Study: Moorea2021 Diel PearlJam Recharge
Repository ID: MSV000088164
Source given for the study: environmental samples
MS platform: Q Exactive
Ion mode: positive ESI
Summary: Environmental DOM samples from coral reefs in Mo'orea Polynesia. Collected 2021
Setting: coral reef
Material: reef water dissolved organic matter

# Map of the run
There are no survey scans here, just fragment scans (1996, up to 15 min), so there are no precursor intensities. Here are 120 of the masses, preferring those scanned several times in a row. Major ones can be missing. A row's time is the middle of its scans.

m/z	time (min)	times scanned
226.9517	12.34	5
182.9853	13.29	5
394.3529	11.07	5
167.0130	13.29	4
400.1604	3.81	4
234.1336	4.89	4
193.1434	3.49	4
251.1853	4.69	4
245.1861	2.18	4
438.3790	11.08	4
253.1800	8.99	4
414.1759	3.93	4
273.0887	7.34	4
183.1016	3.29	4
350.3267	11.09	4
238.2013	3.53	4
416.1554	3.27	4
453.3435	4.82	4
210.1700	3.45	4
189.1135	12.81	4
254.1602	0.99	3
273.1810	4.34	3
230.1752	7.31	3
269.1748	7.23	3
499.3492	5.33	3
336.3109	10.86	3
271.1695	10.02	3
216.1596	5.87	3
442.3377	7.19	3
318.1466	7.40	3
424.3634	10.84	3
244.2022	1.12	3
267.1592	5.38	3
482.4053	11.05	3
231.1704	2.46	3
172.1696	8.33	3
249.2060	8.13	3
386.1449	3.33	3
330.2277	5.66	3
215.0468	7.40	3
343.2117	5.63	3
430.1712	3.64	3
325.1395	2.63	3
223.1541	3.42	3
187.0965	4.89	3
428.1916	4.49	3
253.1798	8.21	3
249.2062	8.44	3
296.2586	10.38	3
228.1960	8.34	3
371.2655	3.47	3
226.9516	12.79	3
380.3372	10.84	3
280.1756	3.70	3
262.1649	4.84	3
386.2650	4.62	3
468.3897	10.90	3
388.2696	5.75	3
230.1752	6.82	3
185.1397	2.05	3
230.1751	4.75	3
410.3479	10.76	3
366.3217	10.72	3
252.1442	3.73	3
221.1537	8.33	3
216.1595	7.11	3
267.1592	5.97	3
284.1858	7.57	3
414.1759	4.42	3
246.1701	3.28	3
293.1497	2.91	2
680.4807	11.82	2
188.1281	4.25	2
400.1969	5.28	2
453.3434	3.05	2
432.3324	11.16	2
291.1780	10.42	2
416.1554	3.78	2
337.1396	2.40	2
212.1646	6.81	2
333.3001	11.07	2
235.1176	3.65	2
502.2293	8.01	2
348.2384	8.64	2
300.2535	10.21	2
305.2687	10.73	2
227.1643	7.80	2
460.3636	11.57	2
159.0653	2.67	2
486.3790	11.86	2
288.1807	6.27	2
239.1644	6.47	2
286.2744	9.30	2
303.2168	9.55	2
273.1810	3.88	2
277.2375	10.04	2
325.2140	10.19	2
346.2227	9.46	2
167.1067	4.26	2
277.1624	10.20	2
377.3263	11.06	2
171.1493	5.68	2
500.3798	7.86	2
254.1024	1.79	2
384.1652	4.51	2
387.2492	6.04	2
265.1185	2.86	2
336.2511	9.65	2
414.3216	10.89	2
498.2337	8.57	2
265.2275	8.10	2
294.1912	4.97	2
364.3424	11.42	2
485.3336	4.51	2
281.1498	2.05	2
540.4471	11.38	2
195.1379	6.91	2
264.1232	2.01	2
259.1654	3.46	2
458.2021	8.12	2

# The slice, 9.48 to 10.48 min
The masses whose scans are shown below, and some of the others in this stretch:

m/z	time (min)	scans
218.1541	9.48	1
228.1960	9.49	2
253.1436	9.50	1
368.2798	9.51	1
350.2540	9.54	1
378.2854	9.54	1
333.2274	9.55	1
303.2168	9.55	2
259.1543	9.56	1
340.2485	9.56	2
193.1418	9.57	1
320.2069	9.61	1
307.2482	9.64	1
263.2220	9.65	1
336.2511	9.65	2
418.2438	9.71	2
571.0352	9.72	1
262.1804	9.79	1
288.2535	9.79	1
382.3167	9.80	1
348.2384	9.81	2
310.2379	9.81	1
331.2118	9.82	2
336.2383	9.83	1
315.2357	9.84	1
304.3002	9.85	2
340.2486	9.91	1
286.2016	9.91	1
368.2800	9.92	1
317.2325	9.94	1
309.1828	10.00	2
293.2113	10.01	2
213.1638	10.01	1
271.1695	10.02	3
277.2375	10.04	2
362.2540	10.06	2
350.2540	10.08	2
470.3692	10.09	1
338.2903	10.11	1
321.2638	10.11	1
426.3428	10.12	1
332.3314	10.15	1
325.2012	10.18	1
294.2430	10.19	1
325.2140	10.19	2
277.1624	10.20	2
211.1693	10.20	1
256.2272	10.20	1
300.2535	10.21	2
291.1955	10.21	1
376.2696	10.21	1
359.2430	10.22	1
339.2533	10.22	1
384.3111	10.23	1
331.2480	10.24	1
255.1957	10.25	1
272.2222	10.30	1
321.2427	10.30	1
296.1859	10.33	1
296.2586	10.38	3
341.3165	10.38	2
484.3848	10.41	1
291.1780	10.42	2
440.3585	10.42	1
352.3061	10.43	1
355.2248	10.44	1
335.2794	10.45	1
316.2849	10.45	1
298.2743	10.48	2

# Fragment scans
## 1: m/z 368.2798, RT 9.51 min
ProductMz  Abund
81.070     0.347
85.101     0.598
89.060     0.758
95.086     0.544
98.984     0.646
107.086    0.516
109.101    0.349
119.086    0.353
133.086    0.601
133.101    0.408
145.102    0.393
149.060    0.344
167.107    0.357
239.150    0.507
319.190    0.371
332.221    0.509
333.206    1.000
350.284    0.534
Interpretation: Tentative composition C21H38NO4+. Confidence 0.89.
Peak assignments: 167.107 C10H15O2+; 149.060 C9H9O2+; 145.102 C11H13+; 133.101 C10H13+; 119.086 C9H11+; 109.101 C8H13+; 107.086 C8H11+; 95.086 C7H11+; 85.101 C6H13+; 81.070 C6H9+

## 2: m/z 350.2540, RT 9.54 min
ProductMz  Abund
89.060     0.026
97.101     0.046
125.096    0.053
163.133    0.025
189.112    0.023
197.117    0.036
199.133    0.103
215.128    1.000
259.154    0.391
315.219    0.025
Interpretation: Ion formula C17H36NO6+; adduct and structure open. Much of the strong signal is not assigned to this ion.

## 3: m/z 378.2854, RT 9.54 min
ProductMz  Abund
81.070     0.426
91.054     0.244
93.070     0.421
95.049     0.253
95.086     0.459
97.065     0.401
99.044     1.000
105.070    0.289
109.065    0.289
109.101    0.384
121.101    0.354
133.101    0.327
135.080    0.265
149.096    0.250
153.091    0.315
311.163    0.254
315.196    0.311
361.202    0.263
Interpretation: Tentative composition C19H40NO6+. Another ion of the same compound would help confirm this. Confidence 0.75.
Peak assignments: 153.091 C9H13O2+; 149.096 C10H13O+; 135.080 C9H11O+; 133.101 C10H13+; 121.101 C9H13+; 109.101 C8H13+; 109.065 C7H9O+; 105.070 C8H9+; 99.044 C5H7O2+; 97.065 C6H9O+; 95.086 C7H11+; 95.049 C6H7O+; 93.070 C7H9+; 91.054 C7H7+; 81.070 C6H9+

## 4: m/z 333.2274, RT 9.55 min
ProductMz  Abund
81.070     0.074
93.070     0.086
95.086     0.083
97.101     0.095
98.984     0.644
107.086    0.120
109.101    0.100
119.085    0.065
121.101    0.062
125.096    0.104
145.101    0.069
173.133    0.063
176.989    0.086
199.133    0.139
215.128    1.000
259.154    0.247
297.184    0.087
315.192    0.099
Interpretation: C17H33O6+; most likely C17H32O6 as [M+H]+. No structure assigned. Confidence 0.75.
Peak assignments: 259.154 C13H23O5+ (C4H10O lost); 215.128 C11H19O4+ (C6H14O2 lost); 199.133 C11H19O3+ (C6H14O3 lost); 173.133 C13H17+; 145.101 C11H13+; 125.096 C8H13O+; 121.101 C9H13+; 119.085 C9H11+; 109.101 C8H13+; 107.086 C8H11+; 97.101 C7H13+; 95.086 C7H11+; 93.070 C7H9+; 81.070 C6H9+

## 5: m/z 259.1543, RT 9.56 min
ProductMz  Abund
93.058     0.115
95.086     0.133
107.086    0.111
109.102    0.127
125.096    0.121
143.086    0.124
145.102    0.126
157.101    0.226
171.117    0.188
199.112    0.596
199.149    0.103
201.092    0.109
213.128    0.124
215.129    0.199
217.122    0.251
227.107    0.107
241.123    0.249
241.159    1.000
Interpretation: Tentative composition C13H23O5+. This spectrum alone may not be enough to confirm it.

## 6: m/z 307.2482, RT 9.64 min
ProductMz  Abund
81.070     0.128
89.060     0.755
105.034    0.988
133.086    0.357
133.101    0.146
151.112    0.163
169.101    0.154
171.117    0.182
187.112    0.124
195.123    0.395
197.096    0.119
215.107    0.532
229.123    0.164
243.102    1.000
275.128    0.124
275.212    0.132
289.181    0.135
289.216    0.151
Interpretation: C16H35O5+; most likely C16H34O5 as [M+H]+. No structure assigned.

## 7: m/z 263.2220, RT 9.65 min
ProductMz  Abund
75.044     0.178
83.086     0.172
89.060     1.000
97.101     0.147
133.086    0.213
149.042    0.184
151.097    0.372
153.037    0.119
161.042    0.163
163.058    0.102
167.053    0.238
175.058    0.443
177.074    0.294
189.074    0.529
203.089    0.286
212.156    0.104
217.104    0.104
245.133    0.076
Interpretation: C14H31O4+; most likely C14H30O4 as [M+H]+. No structure assigned.

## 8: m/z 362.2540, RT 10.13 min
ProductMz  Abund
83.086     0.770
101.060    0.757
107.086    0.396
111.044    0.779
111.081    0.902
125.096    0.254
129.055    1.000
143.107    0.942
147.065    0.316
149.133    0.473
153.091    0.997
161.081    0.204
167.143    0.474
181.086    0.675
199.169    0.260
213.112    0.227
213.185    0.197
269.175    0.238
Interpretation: C18H36NO6+; most likely C18H32O6 as [M+NH4]+. No structure assigned. Confidence 0.97.
Peak assignments: 269.175 C15H25O4+; 213.185 C13H25O2+ (C5H11NO4 lost); 199.169 C12H23O2+ (C6H13NO4 lost); 181.086 C10H13O3+; 167.143 C11H19O+ (C7H17NO5 lost); 161.081 C7H13O4+; 153.091 C9H13O2+; 149.133 C11H17+; 147.065 C6H11O4+; 143.107 C8H15O2+; 129.055 C6H9O3+; 125.096 C8H13O+; 111.081 C7H11O+; 111.044 C6H7O2+; 107.086 C8H11+; 101.060 C5H9O2+; 83.086 C6H11+

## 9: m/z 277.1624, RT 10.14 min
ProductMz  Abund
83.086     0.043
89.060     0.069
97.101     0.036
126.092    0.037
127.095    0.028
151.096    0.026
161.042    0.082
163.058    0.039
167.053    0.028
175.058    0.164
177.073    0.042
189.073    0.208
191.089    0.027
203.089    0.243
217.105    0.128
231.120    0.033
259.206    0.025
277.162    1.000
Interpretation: Ion formula C17H25OS+; adduct and structure open. Confidence 0.91.
Peak assignments: 277.162 C17H25OS+ precursor; 231.120 C15H19S+ (C2H6O lost); 217.105 C14H17S+ (C3H8O lost); 203.089 C13H15S+ (C4H10O lost); 191.089 C12H15S+ (C5H10O lost); 189.073 C12H13S+ (C5H12O lost); 177.073 C11H13S+ (C6H12O lost); 175.058 C11H11S+ (C6H14O lost); 167.053 C9H11OS+ (C8H14 lost); 163.058 C10H11S+ (C7H14O lost); 161.042 C10H9S+ (C7H16O lost); 97.101 C7H13+ (C10H12OS lost); 83.086 C6H11+ (C11H14OS lost)

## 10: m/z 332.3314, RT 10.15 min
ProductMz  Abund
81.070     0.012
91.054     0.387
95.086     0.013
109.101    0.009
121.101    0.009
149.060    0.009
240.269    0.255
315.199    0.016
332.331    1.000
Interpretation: Ion formula C23H42N+; adduct and structure open. Confidence 1.00. Class: Benzene and substituted derivatives.
Peak assignments: 332.331 C23H42N+ precursor; 240.269 C16H34N+ (C7H8 lost); 91.054 C7H7+

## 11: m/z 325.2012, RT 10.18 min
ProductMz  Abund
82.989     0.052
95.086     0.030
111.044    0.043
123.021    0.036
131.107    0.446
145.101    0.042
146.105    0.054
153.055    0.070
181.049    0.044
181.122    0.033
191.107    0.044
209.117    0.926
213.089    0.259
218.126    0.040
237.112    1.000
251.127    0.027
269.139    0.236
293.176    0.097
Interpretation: C18H29O5+; most likely C18H28O5 as [M+H]+. No structure assigned. Confidence 0.90.
Peak assignments: 293.176 C17H25O4+ (CH4O lost); 269.139 C14H21O5+ (C4H8 lost); 237.112 C13H17O4+ (C5H12O lost); 209.117 C12H17O3+ (C6H12O2 lost); 191.107 C12H15O2+ (C6H14O3 lost); 181.049 C9H9O4+ (C9H20O lost); 153.055 C8H9O3+ (C10H20O2 lost); 145.101 C11H13+ (C7H16O5 lost); 131.107 C7H15O2+ (C11H14O3 lost); 111.044 C6H7O2+

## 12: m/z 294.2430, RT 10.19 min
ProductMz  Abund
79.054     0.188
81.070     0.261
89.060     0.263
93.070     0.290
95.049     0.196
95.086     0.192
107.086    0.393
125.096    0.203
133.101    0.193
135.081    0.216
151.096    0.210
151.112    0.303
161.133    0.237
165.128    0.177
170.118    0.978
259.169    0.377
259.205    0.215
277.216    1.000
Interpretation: Ion formula C18H32NO2+; adduct and structure open. Confidence 0.98.
Peak assignments: 277.216 C18H29O2+ (NH3 lost); 259.205 C18H27O+ (H2O + NH3 lost); 170.118 C9H16NO2+ (C9H16 lost); 165.128 C11H17O+ (C7H15NO lost); 161.133 C12H17+ (C6H15NO2 lost); 151.112 C10H15O+ (C8H17NO lost); 135.081 C9H11O+ (C9H21NO lost); 133.101 C10H13+ (C8H19NO2 lost); 125.096 C8H13O+ (C10H19NO lost); 107.086 C8H11+ (C10H21NO2 lost); 95.086 C7H11+ (C11H21NO2 lost); 95.049 C6H7O+ (C12H25NO lost); 93.070 C7H9+; 81.070 C6H9+; 79.054 C6H7+

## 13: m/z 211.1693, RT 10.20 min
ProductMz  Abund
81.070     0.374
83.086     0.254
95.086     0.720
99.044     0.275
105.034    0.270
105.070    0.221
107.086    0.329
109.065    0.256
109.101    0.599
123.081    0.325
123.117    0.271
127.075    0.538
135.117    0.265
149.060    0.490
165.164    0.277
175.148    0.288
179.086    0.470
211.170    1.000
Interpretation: C13H23O2+; most likely C13H22O2 as [M+H]+. No structure assigned. Confidence 0.94.
Peak assignments: 211.170 C13H23O2+ precursor; 175.148 C13H19+ (2 H2O lost); 165.164 C12H21+ (CH2O2 lost); 135.117 C10H15+ (C3H8O2 lost); 127.075 C7H11O2+ (C6H12 lost); 123.117 C9H15+ (C4H8O2 lost); 123.081 C8H11O+ (C5H12O lost); 109.101 C8H13+ (C5H10O2 lost); 109.065 C7H9O+ (C6H14O lost); 107.086 C8H11+ (C5H12O2 lost); 105.070 C8H9+; 99.044 C5H7O2+ (C8H16 lost); 95.086 C7H11+ (C6H12O2 lost); 83.086 C6H11+ (C7H12O2 lost); 81.070 C6H9+ (C7H14O2 lost)

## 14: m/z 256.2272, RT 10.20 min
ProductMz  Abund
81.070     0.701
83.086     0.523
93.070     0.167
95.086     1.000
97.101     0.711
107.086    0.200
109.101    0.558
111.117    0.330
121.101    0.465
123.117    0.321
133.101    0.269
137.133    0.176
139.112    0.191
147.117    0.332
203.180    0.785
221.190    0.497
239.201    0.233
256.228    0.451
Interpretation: Ion formula C15H30NO2+; adduct and structure open. Confidence 0.99.
Peak assignments: 256.228 C15H30NO2+ precursor; 239.201 C15H27O2+ (NH3 lost); 221.190 C15H25O+ (H2O + NH3 lost); 203.180 C15H23+ (2 H2O + NH3 lost); 139.112 C9H15O+ (C6H15NO lost); 137.133 C10H17+ (C5H13NO2 lost); 133.101 C10H13+; 123.117 C9H15+ (C6H15NO2 lost); 121.101 C9H13+; 111.117 C8H15+ (C7H15NO2 lost); 109.101 C8H13+ (C7H17NO2 lost); 107.086 C8H11+; 97.101 C7H13+ (C8H17NO2 lost); 95.086 C7H11+ (C8H19NO2 lost); 93.070 C7H9+; 83.086 C6H11+ (C9H19NO2 lost); 81.070 C6H9+ (C9H21NO2 lost)

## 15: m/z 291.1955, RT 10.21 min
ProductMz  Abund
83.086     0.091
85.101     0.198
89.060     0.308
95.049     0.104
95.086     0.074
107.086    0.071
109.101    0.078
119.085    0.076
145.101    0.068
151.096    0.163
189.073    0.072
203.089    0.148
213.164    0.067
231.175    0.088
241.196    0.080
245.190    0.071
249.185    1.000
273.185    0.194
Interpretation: Ion formula C18H27O3+; adduct and structure open. Confidence 1.00.
Peak assignments: 273.185 C18H25O2+ (H2O lost); 249.185 C16H25O2+ (C2H2O lost); 245.190 C17H25O+ (CH2O2 lost); 231.175 C16H23O+ (C2H4O2 lost); 213.164 C16H21+ (C2H6O3 lost); 145.101 C11H13+ (C7H14O3 lost); 119.085 C9H11+ (C9H16O3 lost); 109.101 C8H13+ (C10H14O3 lost); 107.086 C8H11+ (C10H16O3 lost); 95.086 C7H11+ (C11H16O3 lost); 95.049 C6H7O+ (C12H20O2 lost); 85.101 C6H13+; 83.086 C6H11+

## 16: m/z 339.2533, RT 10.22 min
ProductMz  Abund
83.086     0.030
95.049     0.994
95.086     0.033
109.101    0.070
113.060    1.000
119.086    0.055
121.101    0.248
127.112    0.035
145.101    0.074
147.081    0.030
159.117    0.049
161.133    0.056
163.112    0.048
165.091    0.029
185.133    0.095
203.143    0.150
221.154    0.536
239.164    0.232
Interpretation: C20H35O4+; most likely C20H34O4 as [M+H]+. No structure assigned. Confidence 0.88.
Peak assignments: 239.164 C14H23O3+ (C6H12O lost); 221.154 C14H21O2+ (C6H14O2 lost); 185.133 C14H17+; 163.112 C11H15O+ (C9H20O3 lost); 161.133 C12H17+ (C8H18O4 lost); 159.117 C12H15+; 145.101 C11H13+; 121.101 C9H13+; 119.086 C9H11+; 113.060 C6H9O2+; 109.101 C8H13+; 95.049 C6H7O+

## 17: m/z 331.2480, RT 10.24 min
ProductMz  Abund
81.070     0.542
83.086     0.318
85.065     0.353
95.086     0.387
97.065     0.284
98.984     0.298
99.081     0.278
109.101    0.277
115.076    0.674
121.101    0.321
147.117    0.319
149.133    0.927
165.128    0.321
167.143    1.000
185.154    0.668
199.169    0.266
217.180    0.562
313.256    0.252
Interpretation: C18H35O5+; most likely C18H34O5 as [M+H]+. No structure assigned. Confidence 0.99.
Peak assignments: 217.180 C12H25O3+ (C6H10O2 lost); 199.169 C12H23O2+ (C6H12O3 lost); 185.154 C11H21O2+ (C7H14O3 lost); 167.143 C11H19O+ (C7H16O4 lost); 165.128 C11H17O+; 149.133 C11H17+; 147.117 C11H15+; 121.101 C9H13+; 115.076 C6H11O2+; 109.101 C8H13+; 99.081 C6H11O+; 97.065 C6H9O+; 95.086 C7H11+; 85.065 C5H9O+; 83.086 C6H11+; 81.070 C6H9+

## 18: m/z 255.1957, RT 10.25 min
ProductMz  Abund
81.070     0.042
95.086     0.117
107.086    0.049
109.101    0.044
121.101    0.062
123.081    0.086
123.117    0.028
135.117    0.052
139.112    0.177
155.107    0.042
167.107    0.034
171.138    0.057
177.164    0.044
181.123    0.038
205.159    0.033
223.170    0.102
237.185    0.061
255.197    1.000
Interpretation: Ion formula C15H27O3+; adduct and structure open. Confidence 1.00.
Peak assignments: 255.197 C15H27O3+ precursor; 237.185 C15H25O2+ (H2O lost); 223.170 C14H23O2+ (CH4O lost); 205.159 C14H21O+; 181.123 C11H17O2+ (C4H10O lost); 177.164 C13H21+ (C2H6O3 lost); 171.138 C10H19O2+ (C5H8O lost); 167.107 C10H15O2+ (C5H12O lost); 155.107 C9H15O2+ (C6H12O lost); 139.112 C9H15O+ (C6H12O2 lost); 135.117 C10H15+ (C5H12O3 lost); 123.117 C9H15+ (C6H12O3 lost); 123.081 C8H11O+ (C7H16O2 lost); 121.101 C9H13+ (C6H14O3 lost); 109.101 C8H13+ (C7H14O3 lost); 107.086 C8H11+ (C7H16O3 lost); 95.086 C7H11+ (C8H16O3 lost); 81.070 C6H9+ (C9H18O3 lost)

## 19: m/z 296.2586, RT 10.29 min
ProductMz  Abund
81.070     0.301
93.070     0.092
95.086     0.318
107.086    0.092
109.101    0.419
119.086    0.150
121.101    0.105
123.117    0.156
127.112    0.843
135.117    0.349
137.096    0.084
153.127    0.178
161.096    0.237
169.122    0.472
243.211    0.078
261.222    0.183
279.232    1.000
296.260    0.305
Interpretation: Ion formula C18H34NO2+; adduct and structure open. Confidence 0.98.
Peak assignments: 296.260 C18H34NO2+ precursor; 279.232 C18H31O2+ (NH3 lost); 261.222 C18H29O+ (H2O + NH3 lost); 243.211 C18H27+ (2 H2O + NH3 lost); 169.122 C10H17O2+ (C8H17N lost); 161.096 C11H13O+; 153.127 C10H17O+ (C8H17NO lost); 137.096 C9H13O+ (C9H21NO lost); 135.117 C10H15+ (C8H19NO2 lost); 127.112 C8H15O+ (C10H19NO lost); 123.117 C9H15+ (C9H19NO2 lost); 121.101 C9H13+ (C9H21NO2 lost); 119.086 C9H11+; 109.101 C8H13+ (C10H21NO2 lost); 107.086 C8H11+ (C10H23NO2 lost); 95.086 C7H11+; 93.070 C7H9+; 81.070 C6H9+

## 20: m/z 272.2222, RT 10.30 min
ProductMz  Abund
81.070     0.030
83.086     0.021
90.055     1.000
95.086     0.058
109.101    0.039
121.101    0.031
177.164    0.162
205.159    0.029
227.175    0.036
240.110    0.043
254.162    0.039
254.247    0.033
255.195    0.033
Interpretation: [M+H]+ of C15H29NO3; probably 2-(dodecanoylamino)propanoic acid, CCCCCCCCCCCC(=O)NC(C)C(=O)O or a near isomer. Confidence 0.80. Class: Carboxylic acids and derivatives.
Possible structures for C15H29NO3 [M+H]+ (probability): 2-(dodecanoylamino)propanoic acid, CCCCCCCCCCCC(=O)NC(C)C(=O)O, p=39%; N-Dodecanoyl-N-methylglycine, CCCCCCCCCCCC(=O)N(C)CC(=O)O, p=17%; not listed, p=44%
Peak assignments: 177.164 C13H21+; 95.086 C7H11+ (C8H19NO3 lost); 90.055 C3H8NO2+ (C12H22O lost)

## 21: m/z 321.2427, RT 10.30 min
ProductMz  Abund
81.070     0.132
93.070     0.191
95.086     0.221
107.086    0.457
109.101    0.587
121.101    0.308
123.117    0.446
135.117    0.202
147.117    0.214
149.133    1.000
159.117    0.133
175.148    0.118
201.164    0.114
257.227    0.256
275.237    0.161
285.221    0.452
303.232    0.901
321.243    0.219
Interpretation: Ion formula C20H33O3+; adduct and structure open. Confidence 1.00. Class: Prenol lipids.
Peak assignments: 321.243 C20H33O3+ precursor; 303.232 C20H31O2+ (H2O lost); 285.221 C20H29O+ (2 H2O lost); 275.237 C19H31O+ (CH2O2 lost); 257.227 C19H29+ (CH2O2 + H2O lost); 201.164 C15H21+ (C5H12O3 lost); 175.148 C13H19+ (C7H14O3 lost); 159.117 C12H15+ (C8H18O3 lost); 149.133 C11H17+ (C9H16O3 lost); 147.117 C11H15+ (C9H18O3 lost); 135.117 C10H15+ (C10H18O3 lost); 123.117 C9H15+ (C11H18O3 lost); 121.101 C9H13+; 109.101 C8H13+; 107.086 C8H11+; 95.086 C7H11+; 93.070 C7H9+; 81.070 C6H9+

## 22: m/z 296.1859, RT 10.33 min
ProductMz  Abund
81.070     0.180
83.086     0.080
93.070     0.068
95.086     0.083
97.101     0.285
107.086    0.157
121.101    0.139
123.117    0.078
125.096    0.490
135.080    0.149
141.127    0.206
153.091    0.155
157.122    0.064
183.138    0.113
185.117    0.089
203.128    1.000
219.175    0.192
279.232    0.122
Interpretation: Ion formula C16H26NO4+; adduct and structure open. Confidence 0.98.
Possible structures for C16H22O4 [M+NH4]+ (probability): 10-oxo-10-phenoxydecanoic acid, O=C(O)CCCCCCCCC(=O)Oc1ccccc1, p=27%; bis(prop-1-ynyl) decanedioate, CC#COC(=O)CCCCCCCCC(=O)OC#CC, p=6%; not listed, p=67%
Peak assignments: 219.175 C15H23O+ (CH3NO3 lost); 203.128 C10H19O4+ (C6H7N lost); 185.117 C10H17O3+ (C6H9NO lost); 183.138 C11H19O2+ (C5H7NO2 lost); 157.122 C9H17O2+ (C7H9NO2 lost); 153.091 C9H13O2+ (C7H13NO2 lost); 141.127 C9H17O+ (C7H9NO3 lost); 135.080 C9H11O+ (C7H15NO3 lost); 125.096 C8H13O+ (C8H13NO3 lost); 123.117 C9H15+ (C7H11NO4 lost); 121.101 C9H13+ (C7H13NO4 lost); 107.086 C8H11+ (C8H15NO4 lost); 97.101 C7H13+ (C9H13NO4 lost); 95.086 C7H11+; 93.070 C7H9+; 83.086 C6H11+; 81.070 C6H9+

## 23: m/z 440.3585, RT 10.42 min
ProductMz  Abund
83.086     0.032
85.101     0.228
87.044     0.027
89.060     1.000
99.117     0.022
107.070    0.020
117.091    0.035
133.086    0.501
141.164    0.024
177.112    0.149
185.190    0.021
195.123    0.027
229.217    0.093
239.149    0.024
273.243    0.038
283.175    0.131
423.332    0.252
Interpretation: C22H50NO7+; most likely C22H46O7 as [M+NH4]+. No structure assigned. Confidence 0.99.
Possible structures for C22H46O7 [M+NH4]+ (probability): CCCCCCCCCCOCCOCCOCCOCCOCCOCCO, p=45%; CC(C)CCCCCCCOCCOCCOCCOCCOCCOCCO, p=6%; not listed, p=49%
Peak assignments: 423.332 C22H47O7+ (NH3 lost); 283.175 C12H27O7+ (C10H23N lost); 229.217 C14H29O2+; 177.112 C8H17O4+; 133.086 C6H13O3+; 89.060 C4H9O2+; 85.101 C6H13+

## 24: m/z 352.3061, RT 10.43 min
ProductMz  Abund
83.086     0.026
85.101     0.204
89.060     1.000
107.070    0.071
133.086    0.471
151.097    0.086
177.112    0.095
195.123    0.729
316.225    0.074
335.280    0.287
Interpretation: C18H42NO5+; most likely C18H38O5 as [M+NH4]+. No structure assigned. Confidence 0.99.
Possible structures for C18H38O5 [M+NH4]+ (probability): 2-[2-[2-(2-decoxyethoxy)ethoxy]ethoxy]ethanol, CCCCCCCCCCOCCOCCOCCOCCO, p=37%; 2-[2-[2-[2-(8-methylnonoxy)ethoxy]ethoxy]ethoxy]ethanol, CC(C)CCCCCCCOCCOCCOCCOCCO, p=5%; not listed, p=58%
Peak assignments: 335.280 C18H39O5+ (NH3 lost); 195.123 C8H19O5+ (C10H23N lost); 151.097 C6H15O4+; 107.070 C4H11O3+; 85.101 C6H13+

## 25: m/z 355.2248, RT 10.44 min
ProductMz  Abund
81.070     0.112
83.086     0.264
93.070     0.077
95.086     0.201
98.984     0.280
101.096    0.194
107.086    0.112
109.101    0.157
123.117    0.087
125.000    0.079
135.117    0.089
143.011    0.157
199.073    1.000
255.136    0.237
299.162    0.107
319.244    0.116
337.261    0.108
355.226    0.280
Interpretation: C16H36O6P+; most likely C16H35O6P as [M+H]+. No structure assigned. Confidence 0.95. Class: Organic phosphoric acids and derivatives.
Possible structures for C16H35O6P [M+H]+ (probability): CCCCOCCOP(=O)(OCCCC)OCCOCCCC (in silico), p=22%; not listed, p=78%
Peak assignments: 355.226 C16H36O6P+ precursor; 299.162 C12H28O6P+ (C4H8 lost); 255.136 C10H24O5P+ (C6H12O lost); 199.073 C6H16O5P+ (C10H20O lost); 143.011 C2H8O5P+; 135.117 C10H15+; 125.000 C2H6O4P+; 123.117 C9H15+; 109.101 C8H13+; 107.086 C8H11+; 101.096 C6H13O+; 98.984 H4O4P+; 95.086 C7H11+; 93.070 C7H9+; 83.086 C6H11+; 81.070 C6H9+

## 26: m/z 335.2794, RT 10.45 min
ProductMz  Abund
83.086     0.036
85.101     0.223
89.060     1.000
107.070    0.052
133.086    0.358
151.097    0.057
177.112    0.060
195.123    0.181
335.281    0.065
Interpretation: Comes out with scan 24, and the two masses fit one molecule, C18H38O5, as [M+NH4]+ there and [M+H]+ here. The ion is then C18H39O5+.
Peak assignments: 335.281 C18H39O5+ precursor; 195.123 C8H19O5+ (C10H20 lost); 151.097 C6H15O4+ (C12H24O lost); 107.070 C4H11O3+; 83.086 C6H11+

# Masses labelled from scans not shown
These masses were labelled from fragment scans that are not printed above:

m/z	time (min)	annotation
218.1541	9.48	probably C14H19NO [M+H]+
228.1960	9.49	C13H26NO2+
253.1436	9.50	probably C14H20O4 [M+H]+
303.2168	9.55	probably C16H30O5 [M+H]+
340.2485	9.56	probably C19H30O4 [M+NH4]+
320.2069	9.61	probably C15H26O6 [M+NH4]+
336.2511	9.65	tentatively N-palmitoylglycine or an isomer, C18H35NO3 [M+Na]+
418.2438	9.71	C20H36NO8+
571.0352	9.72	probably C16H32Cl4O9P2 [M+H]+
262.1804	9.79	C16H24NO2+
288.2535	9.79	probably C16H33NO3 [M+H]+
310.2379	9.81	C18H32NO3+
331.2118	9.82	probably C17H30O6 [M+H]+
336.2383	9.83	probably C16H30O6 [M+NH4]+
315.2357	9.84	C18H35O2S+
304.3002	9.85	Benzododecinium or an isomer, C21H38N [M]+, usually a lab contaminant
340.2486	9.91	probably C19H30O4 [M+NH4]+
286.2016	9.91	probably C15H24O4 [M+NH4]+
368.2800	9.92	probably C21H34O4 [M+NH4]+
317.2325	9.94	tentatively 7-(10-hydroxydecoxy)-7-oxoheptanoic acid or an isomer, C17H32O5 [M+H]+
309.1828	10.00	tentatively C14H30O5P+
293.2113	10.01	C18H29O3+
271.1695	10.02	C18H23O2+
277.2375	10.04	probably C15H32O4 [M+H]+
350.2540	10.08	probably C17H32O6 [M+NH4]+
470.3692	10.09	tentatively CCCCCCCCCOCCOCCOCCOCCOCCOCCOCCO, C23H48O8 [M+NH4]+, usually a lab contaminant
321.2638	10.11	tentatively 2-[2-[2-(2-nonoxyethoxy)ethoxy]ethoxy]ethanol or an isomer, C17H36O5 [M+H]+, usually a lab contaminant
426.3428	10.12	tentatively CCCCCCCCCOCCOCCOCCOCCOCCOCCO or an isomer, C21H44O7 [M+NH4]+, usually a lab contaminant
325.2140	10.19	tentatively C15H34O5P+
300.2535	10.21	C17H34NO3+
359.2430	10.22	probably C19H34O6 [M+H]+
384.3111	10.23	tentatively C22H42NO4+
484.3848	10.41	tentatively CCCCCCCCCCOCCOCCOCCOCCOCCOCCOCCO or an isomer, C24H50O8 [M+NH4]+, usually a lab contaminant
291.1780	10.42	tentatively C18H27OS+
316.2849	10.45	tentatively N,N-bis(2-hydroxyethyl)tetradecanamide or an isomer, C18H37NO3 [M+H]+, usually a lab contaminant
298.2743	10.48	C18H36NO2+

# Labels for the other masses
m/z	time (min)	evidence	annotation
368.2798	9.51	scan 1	tentatively C21H38NO4+
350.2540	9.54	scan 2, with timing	probably [M+NH4]+ of the molecule that gives 333.2274 (C17H32O6)
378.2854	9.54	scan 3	tentatively C19H40NO6+
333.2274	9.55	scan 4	probably C17H32O6 [M+H]+
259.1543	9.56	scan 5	tentatively C13H23O5+
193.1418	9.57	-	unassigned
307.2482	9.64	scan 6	probably C16H34O5 [M+H]+
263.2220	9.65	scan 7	probably C14H30O4 [M+H]+
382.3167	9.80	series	probably a PEG-type polymer or detergent, in a series 44.026 Da apart in neutral mass
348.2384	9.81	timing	probably [M+NH4]+ of the molecule that gives 331.2118 (C17H30O6)
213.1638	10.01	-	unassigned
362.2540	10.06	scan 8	probably C18H32O6 [M+NH4]+
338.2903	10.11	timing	probably [M+NH4]+ of the molecule that gives 321.2638 (C17H36O5), usually a lab contaminant
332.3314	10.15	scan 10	C23H42N+
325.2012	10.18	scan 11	probably C18H28O5 [M+H]+
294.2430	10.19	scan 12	C18H32NO2+
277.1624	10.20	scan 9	C17H25OS+
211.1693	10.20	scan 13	probably C13H22O2 [M+H]+
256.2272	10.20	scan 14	C15H30NO2+
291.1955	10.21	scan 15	C18H27O3+
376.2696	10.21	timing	probably [M+NH4]+ of the molecule that gives 359.2430 (C19H34O6)
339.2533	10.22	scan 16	probably C20H34O4 [M+H]+
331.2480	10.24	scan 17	probably C18H34O5 [M+H]+
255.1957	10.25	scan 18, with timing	probably [M+H-NH3]+ of the molecule that gives 272.2222 (likely 2-(dodecanoylamino)propanoic acid or an isomer)
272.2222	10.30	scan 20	likely 2-(dodecanoylamino)propanoic acid or an isomer, C15H29NO3 [M+H]+
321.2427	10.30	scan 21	C20H33O3+
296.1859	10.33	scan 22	C16H26NO4+
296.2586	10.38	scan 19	C18H34NO2+
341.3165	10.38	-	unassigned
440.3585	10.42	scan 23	probably C22H46O7 [M+NH4]+, in a PEG-type series, so probably a contaminant
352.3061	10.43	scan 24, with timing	probably [M+NH4]+ of the molecule that gives 335.2794 (C18H38O5)
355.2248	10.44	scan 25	probably C16H35O6P [M+H]+
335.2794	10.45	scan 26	probably C18H38O5 [M+H]+

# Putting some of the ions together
- At 9.55 min, 2 masses probably come from one molecule, C17H32O6: 333.2274 [M+H]+ and 350.2540 [M+NH4]+.
- At 9.82 min, 2 masses probably come from one molecule, C17H30O6: 331.2118 [M+H]+ and 348.2384 [M+NH4]+.
- At 10.11 min, 2 masses probably come from one molecule, tentatively 2-[2-[2-(2-nonoxyethoxy)ethoxy]ethoxy]ethanol or an isomer (C17H36O5), usually a lab contaminant: 321.2638 [M+H]+ and 338.2903 [M+NH4]+.
- At 10.22 min, 2 masses probably come from one molecule, C19H34O6: 359.2430 [M+H]+ and 376.2696 [M+NH4]+.
- At 10.30 min, 2 masses probably come from one molecule, likely 2-(dodecanoylamino)propanoic acid or an isomer (C15H29NO3): 272.2222 [M+H]+ and 255.1957 [M+H-NH3]+.
- At 10.45 min, 2 masses probably come from one molecule, C18H38O5: 335.2794 [M+H]+ and 352.3061 [M+NH4]+.